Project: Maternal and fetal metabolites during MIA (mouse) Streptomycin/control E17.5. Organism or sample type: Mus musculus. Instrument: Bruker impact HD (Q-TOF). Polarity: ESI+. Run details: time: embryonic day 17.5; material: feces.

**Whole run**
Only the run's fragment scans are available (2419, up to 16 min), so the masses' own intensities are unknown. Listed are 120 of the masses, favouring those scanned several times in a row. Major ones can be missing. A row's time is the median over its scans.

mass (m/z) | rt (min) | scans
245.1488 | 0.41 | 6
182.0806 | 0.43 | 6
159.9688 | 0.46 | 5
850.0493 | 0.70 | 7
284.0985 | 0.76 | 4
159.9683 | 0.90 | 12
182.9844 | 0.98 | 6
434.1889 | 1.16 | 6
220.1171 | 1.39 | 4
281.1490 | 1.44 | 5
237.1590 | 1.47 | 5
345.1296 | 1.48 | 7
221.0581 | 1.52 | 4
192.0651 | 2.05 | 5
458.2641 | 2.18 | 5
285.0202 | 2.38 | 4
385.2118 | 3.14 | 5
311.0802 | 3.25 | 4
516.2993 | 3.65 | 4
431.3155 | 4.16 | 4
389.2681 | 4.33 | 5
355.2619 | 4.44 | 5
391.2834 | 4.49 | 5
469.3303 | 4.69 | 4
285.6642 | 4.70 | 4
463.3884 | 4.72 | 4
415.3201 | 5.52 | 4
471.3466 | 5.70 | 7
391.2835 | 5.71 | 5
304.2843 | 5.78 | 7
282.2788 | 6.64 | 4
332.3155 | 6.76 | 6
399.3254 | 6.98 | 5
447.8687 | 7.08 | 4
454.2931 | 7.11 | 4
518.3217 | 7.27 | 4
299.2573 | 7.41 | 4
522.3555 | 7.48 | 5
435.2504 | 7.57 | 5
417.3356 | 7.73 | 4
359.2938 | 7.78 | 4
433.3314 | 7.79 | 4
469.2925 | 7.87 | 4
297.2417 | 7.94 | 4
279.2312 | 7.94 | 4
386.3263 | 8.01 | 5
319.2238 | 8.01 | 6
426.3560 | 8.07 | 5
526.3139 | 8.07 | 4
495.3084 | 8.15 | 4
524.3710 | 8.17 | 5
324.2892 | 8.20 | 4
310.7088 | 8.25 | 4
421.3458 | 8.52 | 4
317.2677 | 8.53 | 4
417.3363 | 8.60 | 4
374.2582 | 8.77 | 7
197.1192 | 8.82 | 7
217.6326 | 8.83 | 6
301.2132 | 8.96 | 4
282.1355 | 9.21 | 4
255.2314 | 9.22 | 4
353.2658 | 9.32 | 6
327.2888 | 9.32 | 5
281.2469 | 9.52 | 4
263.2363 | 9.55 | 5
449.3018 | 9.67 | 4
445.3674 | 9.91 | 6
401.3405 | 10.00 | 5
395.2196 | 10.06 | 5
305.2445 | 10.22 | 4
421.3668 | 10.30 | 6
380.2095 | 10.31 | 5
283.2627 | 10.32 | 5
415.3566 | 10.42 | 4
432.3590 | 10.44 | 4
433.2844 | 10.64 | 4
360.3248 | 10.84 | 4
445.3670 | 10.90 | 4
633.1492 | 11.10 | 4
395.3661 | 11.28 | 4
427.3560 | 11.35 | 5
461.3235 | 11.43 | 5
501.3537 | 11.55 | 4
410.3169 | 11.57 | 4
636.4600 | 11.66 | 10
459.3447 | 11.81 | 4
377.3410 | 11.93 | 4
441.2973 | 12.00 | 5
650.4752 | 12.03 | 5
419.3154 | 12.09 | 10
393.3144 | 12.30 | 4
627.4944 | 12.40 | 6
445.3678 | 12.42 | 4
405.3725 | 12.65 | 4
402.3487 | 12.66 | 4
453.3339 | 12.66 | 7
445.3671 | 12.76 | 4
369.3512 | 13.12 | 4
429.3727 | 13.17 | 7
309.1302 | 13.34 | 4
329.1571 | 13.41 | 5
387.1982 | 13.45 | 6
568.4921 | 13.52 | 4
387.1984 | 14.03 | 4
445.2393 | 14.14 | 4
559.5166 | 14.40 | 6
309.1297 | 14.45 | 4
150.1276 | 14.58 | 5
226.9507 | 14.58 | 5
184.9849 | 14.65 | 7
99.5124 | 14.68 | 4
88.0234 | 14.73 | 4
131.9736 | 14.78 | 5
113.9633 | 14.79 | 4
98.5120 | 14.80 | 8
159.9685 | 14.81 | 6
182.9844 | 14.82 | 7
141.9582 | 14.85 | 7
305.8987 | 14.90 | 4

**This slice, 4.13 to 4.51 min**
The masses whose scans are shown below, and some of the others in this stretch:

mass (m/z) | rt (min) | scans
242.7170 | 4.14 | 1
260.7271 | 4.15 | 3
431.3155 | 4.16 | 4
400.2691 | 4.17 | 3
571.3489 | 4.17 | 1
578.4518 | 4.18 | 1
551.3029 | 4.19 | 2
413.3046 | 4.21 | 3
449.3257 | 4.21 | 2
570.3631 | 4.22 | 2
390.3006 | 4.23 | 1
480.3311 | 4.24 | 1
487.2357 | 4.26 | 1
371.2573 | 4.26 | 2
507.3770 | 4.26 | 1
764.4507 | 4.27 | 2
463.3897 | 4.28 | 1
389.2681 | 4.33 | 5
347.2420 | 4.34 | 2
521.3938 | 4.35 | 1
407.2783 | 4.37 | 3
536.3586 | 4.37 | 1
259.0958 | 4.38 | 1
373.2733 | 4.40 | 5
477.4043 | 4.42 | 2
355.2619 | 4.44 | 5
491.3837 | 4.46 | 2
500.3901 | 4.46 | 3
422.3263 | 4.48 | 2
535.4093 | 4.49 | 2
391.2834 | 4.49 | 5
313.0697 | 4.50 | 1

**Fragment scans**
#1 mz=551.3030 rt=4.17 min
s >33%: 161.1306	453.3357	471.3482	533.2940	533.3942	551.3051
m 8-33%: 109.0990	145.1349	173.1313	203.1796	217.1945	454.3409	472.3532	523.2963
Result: Best ion formula, uncertain: C30H47O7S+.

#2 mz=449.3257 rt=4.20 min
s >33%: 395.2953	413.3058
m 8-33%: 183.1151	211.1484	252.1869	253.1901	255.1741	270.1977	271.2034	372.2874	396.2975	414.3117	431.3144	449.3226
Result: The ion is C27H45O5+.

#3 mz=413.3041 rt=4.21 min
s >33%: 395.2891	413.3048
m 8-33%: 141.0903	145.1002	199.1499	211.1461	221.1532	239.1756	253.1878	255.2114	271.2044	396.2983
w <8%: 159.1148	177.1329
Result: Likely formula C27H40O3 ([M+H]+, ion C27H41O3+).

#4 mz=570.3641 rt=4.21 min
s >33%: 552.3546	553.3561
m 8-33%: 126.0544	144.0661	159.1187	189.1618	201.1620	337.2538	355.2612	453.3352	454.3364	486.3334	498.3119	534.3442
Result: Best ion formula, uncertain: C30H52NO9+. This scan alone may not settle the call.

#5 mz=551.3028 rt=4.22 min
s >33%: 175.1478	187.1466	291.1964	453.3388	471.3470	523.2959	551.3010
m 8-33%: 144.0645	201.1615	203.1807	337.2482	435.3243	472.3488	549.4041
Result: Best ion formula, uncertain: C30H47O7S+.

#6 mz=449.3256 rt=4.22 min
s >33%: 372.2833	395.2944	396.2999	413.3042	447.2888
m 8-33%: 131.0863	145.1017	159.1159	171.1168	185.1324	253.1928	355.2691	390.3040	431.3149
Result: The ion is C27H45O5+.

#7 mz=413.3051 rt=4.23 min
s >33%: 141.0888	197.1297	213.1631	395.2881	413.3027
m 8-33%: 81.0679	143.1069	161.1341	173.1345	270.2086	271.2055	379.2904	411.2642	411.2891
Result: The ion is C27H41O3+. This scan alone may not settle the call. Much of the strong signal is not assigned to this ion.

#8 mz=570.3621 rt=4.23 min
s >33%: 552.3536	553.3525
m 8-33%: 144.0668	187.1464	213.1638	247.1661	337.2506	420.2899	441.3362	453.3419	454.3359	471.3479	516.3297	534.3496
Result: Best ion formula, uncertain: C30H52NO9+.

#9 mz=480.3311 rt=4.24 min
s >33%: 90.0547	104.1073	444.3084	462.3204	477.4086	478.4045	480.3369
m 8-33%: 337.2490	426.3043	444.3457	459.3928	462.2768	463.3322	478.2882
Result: Mass differences fit H2O to 462.3204, 2 H2O to 444.3084. By mass alone: 104.1073 C5H14NO+, 90.0547 C3H8NO2+. Commonly read as 104.1073 (choline), though other structures fit. Formula: undetermined. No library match.

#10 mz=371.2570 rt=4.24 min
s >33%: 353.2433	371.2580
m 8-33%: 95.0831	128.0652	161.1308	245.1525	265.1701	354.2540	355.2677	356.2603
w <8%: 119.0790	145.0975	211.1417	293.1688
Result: The ion is C24H35O3+.

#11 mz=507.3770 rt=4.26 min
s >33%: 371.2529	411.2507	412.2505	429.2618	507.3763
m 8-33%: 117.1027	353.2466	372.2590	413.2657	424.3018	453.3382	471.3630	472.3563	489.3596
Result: Formula: undetermined. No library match.

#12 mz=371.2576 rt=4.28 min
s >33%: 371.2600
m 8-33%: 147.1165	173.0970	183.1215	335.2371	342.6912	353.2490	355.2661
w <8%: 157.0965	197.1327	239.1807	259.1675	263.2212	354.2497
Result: Mass differences fit 2 H2O to 335.2371. By mass alone: 157.0965 C7H13N2O2+, 147.1165 C11H15+. Formula: undetermined. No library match.

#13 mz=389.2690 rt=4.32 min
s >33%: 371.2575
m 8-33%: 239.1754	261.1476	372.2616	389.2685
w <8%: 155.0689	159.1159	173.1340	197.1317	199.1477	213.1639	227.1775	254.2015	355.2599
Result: Likely formula C24H36O4 ([M+H]+, ion C24H37O4+). Estimated probability 0.80.
Fragment ions: 155.0689: C8H11O3+; 159.1159: C12H15+; 197.1317: C15H17+; 199.1477: C15H19+; 213.1639: C16H21+; 261.1476: C16H21O3+; 371.2575: C24H35O3+ (loss of H2O); 389.2685: C24H37O4+ (precursor)

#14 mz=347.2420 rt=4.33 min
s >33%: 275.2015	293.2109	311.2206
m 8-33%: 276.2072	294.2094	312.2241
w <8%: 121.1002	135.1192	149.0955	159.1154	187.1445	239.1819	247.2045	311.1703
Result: Likely formula C18H34O6 ([M+H]+, ion C18H35O6+). Estimated probability 0.90.
Fragment ions: 121.1002: C9H13+; 149.0955: C10H13O+; 159.1154: C12H15+; 247.2045: C17H27O+; 293.2109: C18H29O3+ (loss of 3 H2O); 311.2206: C18H31O4+ (loss of 2 H2O)

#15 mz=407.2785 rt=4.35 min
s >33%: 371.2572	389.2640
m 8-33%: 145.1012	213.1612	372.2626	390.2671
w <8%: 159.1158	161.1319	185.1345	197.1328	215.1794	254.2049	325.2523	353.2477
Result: The ion is C24H39O5+. This scan alone may not settle the call. Estimated probability 0.96.
Fragment ions: 145.1012: C11H13+; 159.1158: C12H15+; 161.1319: C12H17+; 197.1328: C15H17+; 215.1794: C16H23+; 325.2523: C23H33O+; 353.2477: C24H33O2+ (loss of 3 H2O); 371.2572: C24H35O3+ (loss of 2 H2O)
Chance of each structure for C24H38O5 [M+H]+: 7-Ketodeoxycholic acid, CC(CCC(=O)O)C1CCC2C3C(=O)CC4CC(O)CCC4(C)C3CC(O)C12C 6%; 3alpha,12beta-Dihydroxy-11-oxo-5beta-cholan-24-oic Acid, CC(CCC(=O)O)C1CCC2C3CCC4CC(O)CCC4(C)C3C(=O)C(O)C12C 4%; 3alpha,9alpha-Dihydroxy-11-oxo-5beta-cholan-24-oic Acid, CC(CCC(=O)O)C1CCC2C3CCC4CC(O)CCC4(C)C3(O)C(=O)CC12C 4%; not listed 86%

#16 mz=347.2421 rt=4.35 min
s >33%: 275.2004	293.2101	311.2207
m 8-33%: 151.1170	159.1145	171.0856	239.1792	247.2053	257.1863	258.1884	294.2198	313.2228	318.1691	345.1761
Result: Likely formula C18H34O6 ([M+H]+, ion C18H35O6+). Estimated probability 0.79. Class: Fatty Acyls.
Fragment ions: 247.2053: C17H27O+; 275.2004: C18H27O2+; 293.2101: C18H29O3+ (loss of 3 H2O); 311.2207: C18H31O4+ (loss of 2 H2O)
Chance of each structure for C18H34O6 [M+H]+: Phloionic acid, O=C(O)CCCCCCCC(O)C(O)CCCCCCCC(=O)O 38%; CCCCCC(O)C(O)C1OC1C(O)CCCCCCCC(=O)O 4%; not listed 58%

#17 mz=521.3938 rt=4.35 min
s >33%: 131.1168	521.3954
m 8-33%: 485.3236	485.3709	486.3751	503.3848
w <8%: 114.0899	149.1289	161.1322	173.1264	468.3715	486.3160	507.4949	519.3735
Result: Likely formula C30H52N2O5 ([M+H]+, ion C30H53N2O5+). Estimated probability 0.72. Class: Steroids and steroid derivatives.
Fragment ions: 131.1168: C6H15N2O+; 149.1289: C6H17N2O2+; 161.1322: C12H17+; 468.3715: C30H48N2O2+•; 485.3709: C30H49N2O3+ (loss of 2 H2O); 503.3848: C30H51N2O4+ (loss of H2O); 521.3954: C30H53N2O5+ (precursor)
Chance of each structure for C30H52N2O5 [M+H]+: CCCNC(=O)CCNC(=O)CCC(C)C1CCC2C3C(O)CC4CC(O)CCC4(C)C3CC(O)C12C 17%; CC(=O)NCCCCNC(=O)CCC(C)C1CCC2C3C(O)C(O)C4CC(O)CCC4(C)C3CCC12C (in silico) 8%; CC(CCC(=O)N1CCN(CCO)CC1)C1CCC2C3C(O)CC4CC(O)CCC4(C)C3CC(O)C12C 4%; not listed 71%

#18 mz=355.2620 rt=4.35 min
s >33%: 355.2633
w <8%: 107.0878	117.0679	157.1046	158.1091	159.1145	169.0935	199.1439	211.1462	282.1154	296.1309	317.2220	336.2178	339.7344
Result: Best ion formula, uncertain: C24H35O2+. This scan alone may not settle the call.

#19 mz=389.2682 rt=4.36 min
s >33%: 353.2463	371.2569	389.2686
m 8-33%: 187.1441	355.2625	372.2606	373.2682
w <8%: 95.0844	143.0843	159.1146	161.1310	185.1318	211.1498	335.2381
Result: Likely formula C24H36O4 ([M+H]+, ion C24H37O4+). This scan alone may not settle the call. Estimated probability 0.81.
Fragment ions: 95.0844: C7H11+; 143.0843: C11H11+; 185.1318: C14H17+; 353.2463: C24H33O2+ (loss of 2 H2O); 371.2569: C24H35O3+ (loss of H2O); 389.2686: C24H37O4+ (precursor)

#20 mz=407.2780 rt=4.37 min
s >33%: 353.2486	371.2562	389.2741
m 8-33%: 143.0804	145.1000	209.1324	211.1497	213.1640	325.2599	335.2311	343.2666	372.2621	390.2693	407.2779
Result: The ion is C24H39O5+. This scan alone may not settle the call.

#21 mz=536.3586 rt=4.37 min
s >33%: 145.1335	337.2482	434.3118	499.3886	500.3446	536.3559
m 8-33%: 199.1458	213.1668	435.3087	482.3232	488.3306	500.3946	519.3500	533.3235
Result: By mass alone: 145.1335 C7H17N2O+. Formula: undetermined. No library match.

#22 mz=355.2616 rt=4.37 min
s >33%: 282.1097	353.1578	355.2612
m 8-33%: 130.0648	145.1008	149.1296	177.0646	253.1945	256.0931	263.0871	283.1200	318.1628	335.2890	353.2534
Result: Best ion formula, uncertain: C24H35O2+. This scan alone may not settle the call.

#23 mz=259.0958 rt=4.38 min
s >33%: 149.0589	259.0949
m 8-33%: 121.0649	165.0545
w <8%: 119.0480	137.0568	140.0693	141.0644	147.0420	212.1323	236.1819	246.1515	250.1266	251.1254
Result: Likely formula C15H14O4 ([M+H]+, ion C15H15O4+). This scan alone may not settle the call. Estimated probability 0.74.
Fragment ions: 119.0480: C8H7O+; 121.0649: C8H9O+; 149.0589: C9H9O2+; 165.0545: C9H9O3+ (loss of C6H6O); 259.0949: C15H15O4+ (precursor)
Chance of each structure for C15H14O4 [M+H]+: Davidigenin, O=C(CCc1ccc(O)cc1)c1ccc(O)cc1O 15%; not listed 85%

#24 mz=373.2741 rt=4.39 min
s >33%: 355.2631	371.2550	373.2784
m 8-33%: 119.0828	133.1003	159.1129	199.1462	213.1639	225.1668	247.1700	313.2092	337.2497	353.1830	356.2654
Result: Mass differences fit H2O to 355.2631. By mass alone: 159.1129 C7H15N2O2+, 133.1003 C10H13+. Formula: undetermined. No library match.

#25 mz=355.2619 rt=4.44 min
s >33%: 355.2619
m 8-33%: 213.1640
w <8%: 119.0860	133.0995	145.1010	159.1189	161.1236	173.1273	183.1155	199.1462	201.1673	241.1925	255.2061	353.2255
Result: The ion is C24H35O2+.

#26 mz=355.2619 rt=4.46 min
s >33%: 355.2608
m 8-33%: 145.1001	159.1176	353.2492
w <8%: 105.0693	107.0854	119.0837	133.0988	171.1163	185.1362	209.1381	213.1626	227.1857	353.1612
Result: The ion is C24H35O2+.

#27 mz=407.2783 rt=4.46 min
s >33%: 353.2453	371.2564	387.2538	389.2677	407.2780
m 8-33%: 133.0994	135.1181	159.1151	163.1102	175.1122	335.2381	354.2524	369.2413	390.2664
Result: [M+H]+ of C24H38O5; a weak lead is 3-Dehydrocholic acid, CC(CCC(=O)O)C1CCC2C3C(O)CC4CC(=O)CCC4(C)C3CC(O)C12C or something close to it. Estimated probability 0.51. Class: Steroids and steroid derivatives.
Fragment ions: 175.1122: C12H15O+; 353.2453: C24H33O2+ (loss of 3 H2O); 371.2564: C24H35O3+ (loss of 2 H2O); 389.2677: C24H37O4+ (loss of H2O); 407.2780: C24H39O5+ (precursor)
Chance of each structure for C24H38O5 [M+H]+: 3-Dehydrocholic acid, CC(CCC(=O)O)C1CCC2C3C(O)CC4CC(=O)CCC4(C)C3CC(O)C12C 24%; not listed 76%

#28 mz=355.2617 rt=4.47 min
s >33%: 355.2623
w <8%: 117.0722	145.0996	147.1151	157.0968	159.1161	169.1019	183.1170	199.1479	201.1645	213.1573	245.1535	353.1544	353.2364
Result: The ion is C24H35O2+. This scan alone may not settle the call.

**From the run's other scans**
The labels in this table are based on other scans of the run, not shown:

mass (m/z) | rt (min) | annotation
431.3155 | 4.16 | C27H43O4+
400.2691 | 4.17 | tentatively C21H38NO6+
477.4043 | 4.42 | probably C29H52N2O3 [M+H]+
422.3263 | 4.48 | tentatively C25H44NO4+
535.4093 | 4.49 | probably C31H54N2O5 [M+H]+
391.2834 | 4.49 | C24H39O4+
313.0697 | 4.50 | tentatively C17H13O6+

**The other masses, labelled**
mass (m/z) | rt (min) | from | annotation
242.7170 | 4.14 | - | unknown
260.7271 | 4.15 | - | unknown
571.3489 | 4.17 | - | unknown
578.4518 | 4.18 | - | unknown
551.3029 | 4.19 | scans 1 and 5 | tentatively C30H47O7S+
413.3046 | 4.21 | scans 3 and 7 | probably C27H40O3 [M+H]+
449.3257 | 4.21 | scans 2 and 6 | probably C27H45O5+
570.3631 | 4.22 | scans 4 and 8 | tentatively C30H52NO9+
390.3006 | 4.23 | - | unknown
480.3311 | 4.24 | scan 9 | unknown
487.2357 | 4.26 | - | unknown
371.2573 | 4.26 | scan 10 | probably C24H35O3+
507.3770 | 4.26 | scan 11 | unknown
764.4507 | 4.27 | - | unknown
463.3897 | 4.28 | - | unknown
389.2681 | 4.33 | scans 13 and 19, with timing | probably [M+H-H2O]+ of the molecule that gives 407.2783 (tentatively 3-Dehydrocholic acid or an isomer)
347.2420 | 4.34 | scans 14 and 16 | probably C18H34O6 [M+H]+
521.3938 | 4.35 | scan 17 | probably C30H52N2O5 [M+H]+
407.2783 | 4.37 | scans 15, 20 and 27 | tentatively 3-Dehydrocholic acid or an isomer, C24H38O5 [M+H]+
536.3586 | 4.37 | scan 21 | unknown
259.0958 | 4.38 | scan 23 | probably C15H14O4 [M+H]+
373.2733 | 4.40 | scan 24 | unknown
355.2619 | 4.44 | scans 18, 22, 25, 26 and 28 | tentatively C24H35O2+
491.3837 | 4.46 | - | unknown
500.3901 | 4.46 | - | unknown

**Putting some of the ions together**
- At 4.37 min, 2 masses probably come from one molecule, tentatively 3-Dehydrocholic acid or an isomer (C24H38O5): 407.2783 [M+H]+ and 389.2681 [M+H-H2O]+.